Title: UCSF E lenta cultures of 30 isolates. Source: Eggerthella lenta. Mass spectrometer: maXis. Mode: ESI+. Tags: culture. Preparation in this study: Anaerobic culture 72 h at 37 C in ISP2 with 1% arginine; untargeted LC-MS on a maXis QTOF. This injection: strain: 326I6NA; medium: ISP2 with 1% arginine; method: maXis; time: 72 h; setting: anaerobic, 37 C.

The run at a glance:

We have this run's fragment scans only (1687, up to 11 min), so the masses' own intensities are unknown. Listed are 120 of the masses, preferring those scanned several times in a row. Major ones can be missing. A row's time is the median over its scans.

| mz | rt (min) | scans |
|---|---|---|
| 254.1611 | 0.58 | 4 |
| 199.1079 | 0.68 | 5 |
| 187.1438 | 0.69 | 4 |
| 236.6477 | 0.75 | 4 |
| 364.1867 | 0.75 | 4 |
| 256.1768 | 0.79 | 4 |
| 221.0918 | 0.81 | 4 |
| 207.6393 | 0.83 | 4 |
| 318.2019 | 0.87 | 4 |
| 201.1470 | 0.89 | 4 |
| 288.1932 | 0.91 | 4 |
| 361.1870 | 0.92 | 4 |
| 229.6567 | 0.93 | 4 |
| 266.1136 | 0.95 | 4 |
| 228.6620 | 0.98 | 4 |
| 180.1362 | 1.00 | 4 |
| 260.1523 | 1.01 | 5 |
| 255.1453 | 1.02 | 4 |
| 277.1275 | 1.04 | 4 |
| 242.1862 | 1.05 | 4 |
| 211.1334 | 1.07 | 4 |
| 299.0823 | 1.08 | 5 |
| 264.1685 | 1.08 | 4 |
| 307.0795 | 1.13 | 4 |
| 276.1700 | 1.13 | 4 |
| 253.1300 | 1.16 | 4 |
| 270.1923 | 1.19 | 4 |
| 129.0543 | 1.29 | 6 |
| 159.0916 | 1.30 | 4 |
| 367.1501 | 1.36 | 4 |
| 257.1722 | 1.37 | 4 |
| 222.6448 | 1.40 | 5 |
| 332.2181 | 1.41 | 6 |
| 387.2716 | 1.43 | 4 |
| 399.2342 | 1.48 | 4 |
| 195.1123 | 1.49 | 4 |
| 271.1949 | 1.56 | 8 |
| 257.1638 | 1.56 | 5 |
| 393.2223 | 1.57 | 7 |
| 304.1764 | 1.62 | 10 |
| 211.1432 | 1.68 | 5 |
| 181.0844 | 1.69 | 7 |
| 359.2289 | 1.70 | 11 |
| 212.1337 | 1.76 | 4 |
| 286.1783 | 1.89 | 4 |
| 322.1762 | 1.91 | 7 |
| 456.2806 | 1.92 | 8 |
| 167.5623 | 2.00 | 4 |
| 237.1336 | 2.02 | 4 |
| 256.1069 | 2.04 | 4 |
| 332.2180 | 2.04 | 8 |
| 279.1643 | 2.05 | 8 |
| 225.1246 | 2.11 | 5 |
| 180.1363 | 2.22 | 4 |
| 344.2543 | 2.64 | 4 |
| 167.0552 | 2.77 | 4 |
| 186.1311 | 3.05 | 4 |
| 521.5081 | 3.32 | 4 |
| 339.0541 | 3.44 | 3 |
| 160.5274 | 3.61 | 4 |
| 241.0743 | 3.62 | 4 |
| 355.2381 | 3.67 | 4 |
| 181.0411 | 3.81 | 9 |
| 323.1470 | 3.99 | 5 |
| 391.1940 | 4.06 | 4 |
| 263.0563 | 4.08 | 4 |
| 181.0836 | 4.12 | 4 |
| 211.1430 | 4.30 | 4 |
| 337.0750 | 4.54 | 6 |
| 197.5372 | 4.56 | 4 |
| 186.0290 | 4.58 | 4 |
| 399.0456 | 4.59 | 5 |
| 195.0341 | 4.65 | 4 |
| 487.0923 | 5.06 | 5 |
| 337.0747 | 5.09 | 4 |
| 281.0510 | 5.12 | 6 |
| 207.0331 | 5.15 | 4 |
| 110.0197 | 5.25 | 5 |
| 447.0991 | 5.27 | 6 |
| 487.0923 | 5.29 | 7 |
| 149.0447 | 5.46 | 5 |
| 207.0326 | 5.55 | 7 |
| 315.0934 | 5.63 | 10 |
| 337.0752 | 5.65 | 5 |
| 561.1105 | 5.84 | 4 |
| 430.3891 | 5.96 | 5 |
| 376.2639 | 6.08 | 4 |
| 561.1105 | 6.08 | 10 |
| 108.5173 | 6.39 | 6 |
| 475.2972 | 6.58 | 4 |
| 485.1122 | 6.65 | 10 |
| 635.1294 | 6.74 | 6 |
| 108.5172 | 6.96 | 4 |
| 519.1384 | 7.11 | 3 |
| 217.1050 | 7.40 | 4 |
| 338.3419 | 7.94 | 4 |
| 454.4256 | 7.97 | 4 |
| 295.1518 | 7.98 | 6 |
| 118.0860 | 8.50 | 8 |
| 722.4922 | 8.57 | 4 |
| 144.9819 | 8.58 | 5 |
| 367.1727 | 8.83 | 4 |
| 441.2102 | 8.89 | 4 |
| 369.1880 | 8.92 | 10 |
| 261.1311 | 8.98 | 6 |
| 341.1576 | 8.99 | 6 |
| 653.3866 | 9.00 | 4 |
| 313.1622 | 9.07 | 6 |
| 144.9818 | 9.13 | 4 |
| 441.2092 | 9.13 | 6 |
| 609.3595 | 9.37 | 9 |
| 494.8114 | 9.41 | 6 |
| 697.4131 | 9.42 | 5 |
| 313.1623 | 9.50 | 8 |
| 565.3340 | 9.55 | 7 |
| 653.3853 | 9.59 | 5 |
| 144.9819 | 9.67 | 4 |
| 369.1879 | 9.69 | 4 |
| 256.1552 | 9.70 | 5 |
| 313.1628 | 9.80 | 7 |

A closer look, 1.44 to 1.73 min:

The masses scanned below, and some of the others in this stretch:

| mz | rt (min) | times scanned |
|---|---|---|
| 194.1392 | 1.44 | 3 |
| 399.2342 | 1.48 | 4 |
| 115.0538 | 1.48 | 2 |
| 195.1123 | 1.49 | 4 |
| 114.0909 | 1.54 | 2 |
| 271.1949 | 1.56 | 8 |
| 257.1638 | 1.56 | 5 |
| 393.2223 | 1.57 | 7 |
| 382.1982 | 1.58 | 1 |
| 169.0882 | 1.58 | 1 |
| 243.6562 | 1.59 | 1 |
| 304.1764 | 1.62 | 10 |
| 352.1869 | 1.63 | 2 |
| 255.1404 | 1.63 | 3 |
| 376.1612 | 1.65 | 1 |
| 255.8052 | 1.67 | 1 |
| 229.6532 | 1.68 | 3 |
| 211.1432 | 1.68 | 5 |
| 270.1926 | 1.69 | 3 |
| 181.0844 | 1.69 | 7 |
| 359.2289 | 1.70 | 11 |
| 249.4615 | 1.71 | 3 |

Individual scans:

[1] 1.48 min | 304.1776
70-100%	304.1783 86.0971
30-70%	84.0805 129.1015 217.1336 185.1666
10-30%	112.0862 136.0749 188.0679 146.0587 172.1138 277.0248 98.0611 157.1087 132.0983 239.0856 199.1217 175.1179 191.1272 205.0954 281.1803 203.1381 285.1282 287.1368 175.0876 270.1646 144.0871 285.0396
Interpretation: The ion is C15H22N5O2+. This scan alone may not settle the call.

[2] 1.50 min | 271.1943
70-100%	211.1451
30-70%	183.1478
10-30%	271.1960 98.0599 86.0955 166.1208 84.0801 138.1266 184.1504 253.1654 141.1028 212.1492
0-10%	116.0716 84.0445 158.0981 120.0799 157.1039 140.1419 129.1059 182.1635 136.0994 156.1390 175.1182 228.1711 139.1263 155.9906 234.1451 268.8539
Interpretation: By mass alone: 84.0801 C5H10N+. Possible markers: 84.0801 (lysine or pipecolate immonium). No formula scored well. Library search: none.

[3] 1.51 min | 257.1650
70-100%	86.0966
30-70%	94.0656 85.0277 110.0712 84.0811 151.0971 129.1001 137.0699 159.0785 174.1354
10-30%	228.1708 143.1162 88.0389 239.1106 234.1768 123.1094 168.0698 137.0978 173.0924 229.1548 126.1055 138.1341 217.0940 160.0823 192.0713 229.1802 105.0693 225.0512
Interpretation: By mass alone: 105.0693 C8H9+, 94.0656 C6H8N+, 86.0966 C5H12N+, 84.0811 C5H10N+. Possible markers: 86.0966 (leucine or isoleucine immonium), 84.0811 (lysine or pipecolate immonium). No formula scored well. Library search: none.

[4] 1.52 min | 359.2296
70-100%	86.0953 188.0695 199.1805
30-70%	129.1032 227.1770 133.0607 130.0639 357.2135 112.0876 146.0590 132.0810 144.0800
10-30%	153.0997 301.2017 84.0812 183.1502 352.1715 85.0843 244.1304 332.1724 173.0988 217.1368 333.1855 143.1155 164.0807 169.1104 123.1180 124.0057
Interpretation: Likely formula C16H30N4O5 ([M+H]+, ion C16H31N4O5+). This scan alone may not settle the call. (p = 0.93).
Chance of each structure for C16H30N4O5 [M+H]+:
  Ile-Leu-Asn, CCC(C)C(N)C(=O)NC(CC(C)C)C(=O)NC(CC(N)=O)C(=O)O, p=0.05
  Leu-Ile-Asn, CCC(C)C(NC(=O)C(N)CC(C)C)C(=O)NC(CC(N)=O)C(=O)O, p=0.04
  Leu-Leu-Asn, CC(C)CC(N)C(=O)NC(CC(C)C)C(=O)NC(CC(N)=O)C(=O)O, p=0.04
  Ile-Ile-Asn, CCC(C)C(N)C(=O)NC(C(=O)NC(CC(N)=O)C(=O)O)C(C)CC, p=0.03
  something else, p=0.84
Peak assignments:
  84.0812 C5H10N+
  112.0876 C5H10N3+
  123.1180 C9H15+
  129.1032 C6H13N2O+
  132.0810 C9H10N+
  133.0607 C4H9N2O3+
  146.0590 C7H6N4+•
  183.1502 C10H19N2O+
  188.0695 C9H8N4O+•
  199.1805 C11H23N2O+
  227.1770 C12H23N2O2+
  244.1304 C10H18N3O4+

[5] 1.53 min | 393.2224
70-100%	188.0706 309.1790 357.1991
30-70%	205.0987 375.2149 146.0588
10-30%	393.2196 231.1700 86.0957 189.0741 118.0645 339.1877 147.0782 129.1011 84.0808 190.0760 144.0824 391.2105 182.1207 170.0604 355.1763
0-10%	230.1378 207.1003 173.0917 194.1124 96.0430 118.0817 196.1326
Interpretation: Tentative composition C17H33N2O8+. This scan alone may not settle the call. (p = 0.79).
Peak assignments:
  84.0808 C5H10N+
  86.0957 C5H12N+
  118.0645 C8H8N+
  170.0604 C11H8NO+
  173.0917 C7H13N2O3+
  188.0706 C11H10NO2+
  196.1326 C11H18NO2+
  205.0987 C11H13N2O2+
  230.1378 C11H20NO4+
  231.1700 C11H23N2O3+
  375.2149 C17H31N2O7+ (H2O lost)
  393.2196 precursor

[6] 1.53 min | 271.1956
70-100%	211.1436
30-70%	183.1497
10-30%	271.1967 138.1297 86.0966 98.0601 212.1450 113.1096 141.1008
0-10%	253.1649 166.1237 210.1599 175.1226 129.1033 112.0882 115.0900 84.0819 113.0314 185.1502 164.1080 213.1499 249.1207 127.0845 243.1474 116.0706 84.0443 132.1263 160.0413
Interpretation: By mass alone: 86.0966 C5H12N+. Possible markers: 86.0966 (leucine or isoleucine immonium). No formula scored well. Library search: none.

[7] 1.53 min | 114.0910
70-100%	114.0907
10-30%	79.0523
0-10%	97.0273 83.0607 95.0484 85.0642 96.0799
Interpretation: Tentative composition C6H12NO+.

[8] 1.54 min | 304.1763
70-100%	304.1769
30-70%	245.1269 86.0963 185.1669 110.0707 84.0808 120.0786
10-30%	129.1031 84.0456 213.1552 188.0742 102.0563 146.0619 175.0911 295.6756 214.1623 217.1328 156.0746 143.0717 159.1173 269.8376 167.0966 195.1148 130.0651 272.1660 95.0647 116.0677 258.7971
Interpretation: The ion is C15H22N5O2+. This scan alone may not settle the call.

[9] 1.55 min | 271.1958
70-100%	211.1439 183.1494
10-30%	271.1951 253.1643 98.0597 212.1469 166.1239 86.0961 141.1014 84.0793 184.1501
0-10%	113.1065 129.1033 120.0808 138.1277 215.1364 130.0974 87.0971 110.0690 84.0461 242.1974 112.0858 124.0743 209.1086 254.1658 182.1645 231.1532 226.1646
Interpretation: By mass alone: 138.1277 C9H16N+, 113.1065 C6H13N2+, 86.0961 C5H12N+. No formula scored well. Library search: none.

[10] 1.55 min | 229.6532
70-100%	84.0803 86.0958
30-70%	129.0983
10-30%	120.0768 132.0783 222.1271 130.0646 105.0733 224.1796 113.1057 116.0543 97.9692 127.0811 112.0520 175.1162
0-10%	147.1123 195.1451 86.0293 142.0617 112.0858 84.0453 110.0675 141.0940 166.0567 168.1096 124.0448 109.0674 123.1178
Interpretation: No formula scored well. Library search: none.

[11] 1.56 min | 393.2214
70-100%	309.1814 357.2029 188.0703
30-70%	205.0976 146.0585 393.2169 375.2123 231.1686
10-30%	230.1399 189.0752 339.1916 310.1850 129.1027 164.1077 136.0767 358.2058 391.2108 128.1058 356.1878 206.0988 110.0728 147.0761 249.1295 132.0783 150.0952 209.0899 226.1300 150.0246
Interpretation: Tentative composition C17H33N2O8+. This scan alone may not settle the call. (p = 0.72).
Peak assignments:
  129.1027 C6H13N2O+
  136.0767 C8H10NO+
  147.0761 C5H11N2O3+
  164.1077 C10H14NO+
  188.0703 C11H10NO2+
  205.0976 C11H13N2O2+
  226.1300 C8H20NO6+
  230.1399 C11H20NO4+
  309.1814 C16H25N2O4+
  339.1916 C17H27N2O5+ (3 H2O lost)
  357.2029 C17H29N2O6+ (2 H2O lost)
  375.2123 C17H31N2O7+ (H2O lost)

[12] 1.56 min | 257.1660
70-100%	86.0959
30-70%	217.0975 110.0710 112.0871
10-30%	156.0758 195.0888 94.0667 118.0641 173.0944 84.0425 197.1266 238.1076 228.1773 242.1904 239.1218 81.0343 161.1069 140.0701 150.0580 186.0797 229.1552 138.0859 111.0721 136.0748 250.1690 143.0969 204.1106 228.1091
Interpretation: By mass alone: 161.1069 C10H13N2+, 86.0959 C5H12N+, 81.0343 C5H5O+. Possible markers: 86.0959 (leucine or isoleucine immonium). No formula scored well. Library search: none.

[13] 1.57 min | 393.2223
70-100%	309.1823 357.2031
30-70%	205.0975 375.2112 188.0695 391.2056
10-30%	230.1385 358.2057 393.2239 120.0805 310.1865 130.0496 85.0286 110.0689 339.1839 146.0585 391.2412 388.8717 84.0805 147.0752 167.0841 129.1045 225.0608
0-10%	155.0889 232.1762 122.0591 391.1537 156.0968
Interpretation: Tentative composition C17H33N2O8+. This scan alone may not settle the call. (p = 0.79).
Peak assignments:
  84.0805 C5H10N+
  85.0286 C4H5O2+
  120.0805 C8H10N+
  130.0496 C5H8NO3+
  205.0975 C11H13N2O2+
  225.0608 C7H13O8+
  230.1385 C11H20NO4+
  309.1823 C16H25N2O4+
  357.2031 C17H29N2O6+ (2 H2O lost)
  375.2112 C17H31N2O7+ (H2O lost)
  393.2239 precursor

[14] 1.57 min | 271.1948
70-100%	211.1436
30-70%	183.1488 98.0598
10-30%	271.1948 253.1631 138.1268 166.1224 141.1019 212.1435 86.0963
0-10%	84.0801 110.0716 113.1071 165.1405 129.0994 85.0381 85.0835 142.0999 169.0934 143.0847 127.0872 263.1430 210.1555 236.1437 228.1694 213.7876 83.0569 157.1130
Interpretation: By mass alone: 113.1071 C6H13N2+, 86.0963 C5H12N+, 84.0801 C5H10N+. No formula scored well. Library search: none.

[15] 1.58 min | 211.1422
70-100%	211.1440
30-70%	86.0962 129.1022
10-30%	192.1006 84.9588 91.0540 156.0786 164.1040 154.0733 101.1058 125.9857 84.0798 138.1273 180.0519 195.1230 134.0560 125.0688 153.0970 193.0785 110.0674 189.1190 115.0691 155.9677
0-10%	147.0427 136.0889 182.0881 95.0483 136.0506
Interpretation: By mass alone: 138.1273 C9H16N+, 91.0540 C7H7+, 86.0962 C5H12N+. Possible markers: 91.0540 (benzyl or tropylium), 86.0962 (leucine or isoleucine immonium). No formula scored well. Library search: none.

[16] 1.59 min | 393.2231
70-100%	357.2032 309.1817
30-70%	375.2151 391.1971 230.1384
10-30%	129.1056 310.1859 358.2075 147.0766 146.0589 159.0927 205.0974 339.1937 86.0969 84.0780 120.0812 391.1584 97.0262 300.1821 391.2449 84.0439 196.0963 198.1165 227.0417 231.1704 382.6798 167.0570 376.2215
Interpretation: Tentative composition C17H33N2O8+. (p = 0.60).
Peak assignments:
  84.0439 C4H6NO+
  86.0969 C5H12N+
  120.0812 C8H10N+
  147.0766 C5H11N2O3+
  159.0927 C10H11N2+
  167.0570 C8H9NO3+•
  196.0963 C10H14NO3+
  198.1165 C13H14N2+•
  205.0974 C11H13N2O2+
  230.1384 C11H20NO4+
  231.1704 C11H23N2O3+
  300.1821 C15H26NO5+ (C2H7NO3 lost)
  309.1817 C16H25N2O4+
  339.1937 C17H27N2O5+ (3 H2O lost)
  357.2032 C17H29N2O6+ (2 H2O lost)
  375.2151 C17H31N2O7+ (H2O lost)

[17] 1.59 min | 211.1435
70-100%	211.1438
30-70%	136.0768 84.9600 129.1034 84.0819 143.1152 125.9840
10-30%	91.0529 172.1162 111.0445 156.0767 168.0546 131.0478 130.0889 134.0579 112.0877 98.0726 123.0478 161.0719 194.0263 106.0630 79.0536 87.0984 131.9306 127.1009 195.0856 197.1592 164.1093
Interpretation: Tentative composition C11H19N2O2+. This scan alone may not settle the call. Much of the strong signal is not assigned to this ion.

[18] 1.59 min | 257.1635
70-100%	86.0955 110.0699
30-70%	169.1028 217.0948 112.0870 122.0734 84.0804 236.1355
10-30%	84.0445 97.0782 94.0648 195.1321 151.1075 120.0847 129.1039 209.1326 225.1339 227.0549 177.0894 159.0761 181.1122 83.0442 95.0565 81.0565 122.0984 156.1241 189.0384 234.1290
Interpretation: By mass alone: 151.1075 C5H15N2O3+, 94.0648 C6H8N+, 84.0804 C5H10N+, 84.0445 C4H6NO+. Possible markers: 84.0804 (lysine or pipecolate immonium), 84.0445 (glutamate or glutamine fragment). No formula scored well. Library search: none.

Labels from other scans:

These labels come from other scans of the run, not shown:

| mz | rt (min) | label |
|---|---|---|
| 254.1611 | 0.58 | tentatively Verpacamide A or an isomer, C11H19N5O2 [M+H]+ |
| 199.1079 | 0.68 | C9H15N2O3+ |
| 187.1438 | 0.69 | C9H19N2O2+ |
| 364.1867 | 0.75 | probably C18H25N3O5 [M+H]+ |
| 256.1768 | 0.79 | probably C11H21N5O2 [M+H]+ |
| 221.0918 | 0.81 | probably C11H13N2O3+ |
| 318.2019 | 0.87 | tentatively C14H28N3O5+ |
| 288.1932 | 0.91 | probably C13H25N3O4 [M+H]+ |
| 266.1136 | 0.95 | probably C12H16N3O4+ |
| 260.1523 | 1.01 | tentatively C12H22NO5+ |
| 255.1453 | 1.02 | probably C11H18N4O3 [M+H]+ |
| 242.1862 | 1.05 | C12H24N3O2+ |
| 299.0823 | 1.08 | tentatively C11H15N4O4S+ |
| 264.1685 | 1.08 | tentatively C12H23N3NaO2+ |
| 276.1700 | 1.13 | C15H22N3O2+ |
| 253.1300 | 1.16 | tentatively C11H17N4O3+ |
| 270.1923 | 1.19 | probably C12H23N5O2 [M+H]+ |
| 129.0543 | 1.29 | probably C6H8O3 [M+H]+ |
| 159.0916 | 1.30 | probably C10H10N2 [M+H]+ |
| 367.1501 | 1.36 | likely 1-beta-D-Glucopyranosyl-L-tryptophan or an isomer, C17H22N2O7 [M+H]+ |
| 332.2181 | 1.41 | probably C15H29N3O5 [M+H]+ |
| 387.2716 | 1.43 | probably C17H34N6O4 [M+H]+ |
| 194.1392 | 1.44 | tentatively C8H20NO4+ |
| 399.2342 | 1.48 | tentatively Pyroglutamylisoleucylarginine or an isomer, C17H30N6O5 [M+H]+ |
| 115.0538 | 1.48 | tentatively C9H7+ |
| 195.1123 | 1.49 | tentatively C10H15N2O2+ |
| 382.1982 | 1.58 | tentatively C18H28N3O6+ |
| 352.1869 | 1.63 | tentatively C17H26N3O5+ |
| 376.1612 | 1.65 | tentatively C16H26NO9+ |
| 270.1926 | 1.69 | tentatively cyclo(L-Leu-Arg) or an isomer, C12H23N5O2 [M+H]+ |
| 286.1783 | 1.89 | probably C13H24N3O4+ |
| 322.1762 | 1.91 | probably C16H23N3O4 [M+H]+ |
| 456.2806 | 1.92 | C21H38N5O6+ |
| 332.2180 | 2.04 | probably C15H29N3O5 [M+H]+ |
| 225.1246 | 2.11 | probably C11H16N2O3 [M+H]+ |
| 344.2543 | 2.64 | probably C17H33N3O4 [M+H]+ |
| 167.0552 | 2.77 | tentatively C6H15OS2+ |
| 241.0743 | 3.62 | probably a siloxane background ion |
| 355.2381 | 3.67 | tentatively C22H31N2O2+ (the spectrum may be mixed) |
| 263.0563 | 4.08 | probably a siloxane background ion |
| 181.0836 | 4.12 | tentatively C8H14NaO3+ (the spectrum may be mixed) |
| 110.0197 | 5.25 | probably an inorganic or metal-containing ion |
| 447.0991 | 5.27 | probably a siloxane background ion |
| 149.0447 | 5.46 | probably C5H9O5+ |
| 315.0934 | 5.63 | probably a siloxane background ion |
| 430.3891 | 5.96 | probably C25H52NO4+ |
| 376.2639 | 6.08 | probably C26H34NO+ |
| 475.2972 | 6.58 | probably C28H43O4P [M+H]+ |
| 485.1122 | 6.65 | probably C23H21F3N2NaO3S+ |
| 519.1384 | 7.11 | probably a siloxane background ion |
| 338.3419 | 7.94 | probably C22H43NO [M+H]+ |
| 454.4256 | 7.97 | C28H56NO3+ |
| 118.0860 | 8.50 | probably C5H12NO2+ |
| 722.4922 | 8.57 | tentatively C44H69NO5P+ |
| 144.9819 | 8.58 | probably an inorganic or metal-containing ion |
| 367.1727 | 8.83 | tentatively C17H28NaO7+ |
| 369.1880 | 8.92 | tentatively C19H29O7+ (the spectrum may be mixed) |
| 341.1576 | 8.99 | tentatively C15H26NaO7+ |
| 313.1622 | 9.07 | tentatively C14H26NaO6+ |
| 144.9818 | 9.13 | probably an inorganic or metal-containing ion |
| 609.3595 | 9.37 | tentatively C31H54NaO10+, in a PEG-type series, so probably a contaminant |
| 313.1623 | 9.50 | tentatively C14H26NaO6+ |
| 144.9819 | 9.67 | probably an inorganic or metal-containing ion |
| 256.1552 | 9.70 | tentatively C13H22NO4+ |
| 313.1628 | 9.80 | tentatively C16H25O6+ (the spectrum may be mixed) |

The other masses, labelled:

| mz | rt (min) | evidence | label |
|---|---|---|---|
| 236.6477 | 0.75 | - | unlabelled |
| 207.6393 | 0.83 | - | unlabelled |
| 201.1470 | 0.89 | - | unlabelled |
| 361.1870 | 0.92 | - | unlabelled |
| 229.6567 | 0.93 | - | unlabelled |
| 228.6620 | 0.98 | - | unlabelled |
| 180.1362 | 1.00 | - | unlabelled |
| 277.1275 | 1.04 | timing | probably [M+Na]+ of the molecule that gives 255.1453 (C11H18N4O3) |
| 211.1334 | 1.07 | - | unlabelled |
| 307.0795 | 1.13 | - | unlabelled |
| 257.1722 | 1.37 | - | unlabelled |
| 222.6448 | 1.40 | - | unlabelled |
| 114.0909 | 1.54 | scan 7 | tentatively C6H12NO+ |
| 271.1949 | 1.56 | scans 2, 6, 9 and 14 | unlabelled |
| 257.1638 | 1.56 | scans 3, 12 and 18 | unlabelled |
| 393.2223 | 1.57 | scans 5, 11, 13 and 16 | tentatively C17H33N2O8+ |
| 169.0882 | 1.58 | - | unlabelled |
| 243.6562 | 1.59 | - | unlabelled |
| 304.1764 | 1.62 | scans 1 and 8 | probably C15H22N5O2+ |
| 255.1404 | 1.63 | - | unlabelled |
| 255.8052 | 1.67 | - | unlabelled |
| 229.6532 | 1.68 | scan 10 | unlabelled |
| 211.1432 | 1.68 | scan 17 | tentatively C11H19N2O2+ (the spectrum may be mixed) |
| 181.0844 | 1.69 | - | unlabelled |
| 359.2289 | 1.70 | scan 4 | probably C16H30N4O5 [M+H]+ |
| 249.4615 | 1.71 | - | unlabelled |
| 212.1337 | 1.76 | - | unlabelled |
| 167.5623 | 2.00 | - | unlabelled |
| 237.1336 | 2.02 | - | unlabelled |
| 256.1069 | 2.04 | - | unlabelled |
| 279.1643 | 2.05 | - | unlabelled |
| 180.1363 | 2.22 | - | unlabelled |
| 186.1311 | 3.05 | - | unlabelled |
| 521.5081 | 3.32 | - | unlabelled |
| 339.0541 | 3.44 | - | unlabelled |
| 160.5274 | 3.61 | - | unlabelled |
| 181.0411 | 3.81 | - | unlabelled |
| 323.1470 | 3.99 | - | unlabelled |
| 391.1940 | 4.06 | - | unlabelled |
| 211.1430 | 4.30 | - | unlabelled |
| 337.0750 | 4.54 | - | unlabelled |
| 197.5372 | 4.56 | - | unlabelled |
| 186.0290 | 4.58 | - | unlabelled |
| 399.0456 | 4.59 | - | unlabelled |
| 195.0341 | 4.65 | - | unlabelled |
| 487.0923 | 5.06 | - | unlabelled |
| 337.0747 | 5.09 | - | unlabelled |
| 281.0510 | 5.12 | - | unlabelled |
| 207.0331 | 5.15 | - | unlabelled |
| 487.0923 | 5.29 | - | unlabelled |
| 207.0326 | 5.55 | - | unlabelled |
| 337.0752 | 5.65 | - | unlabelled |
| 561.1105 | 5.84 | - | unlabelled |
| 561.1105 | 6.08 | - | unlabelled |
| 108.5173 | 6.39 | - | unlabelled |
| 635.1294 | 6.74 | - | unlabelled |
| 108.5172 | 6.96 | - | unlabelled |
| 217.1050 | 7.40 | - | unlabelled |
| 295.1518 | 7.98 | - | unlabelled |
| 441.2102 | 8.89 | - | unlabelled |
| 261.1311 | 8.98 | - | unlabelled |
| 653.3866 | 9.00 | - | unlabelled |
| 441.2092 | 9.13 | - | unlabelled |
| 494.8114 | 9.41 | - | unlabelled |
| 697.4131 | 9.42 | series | probably a PEG-type polymer or detergent, in a series with steps of C2H4O |
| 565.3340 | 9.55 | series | probably a PEG-type polymer or detergent, in a series with steps of C2H4O |
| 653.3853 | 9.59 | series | probably a PEG-type polymer or detergent, in a series with steps of C2H4O |
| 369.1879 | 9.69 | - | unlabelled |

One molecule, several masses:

- At 1.02 min, 2 masses probably come from one molecule, C11H18N4O3: 255.1453 [M+H]+ and 277.1275 [M+Na]+.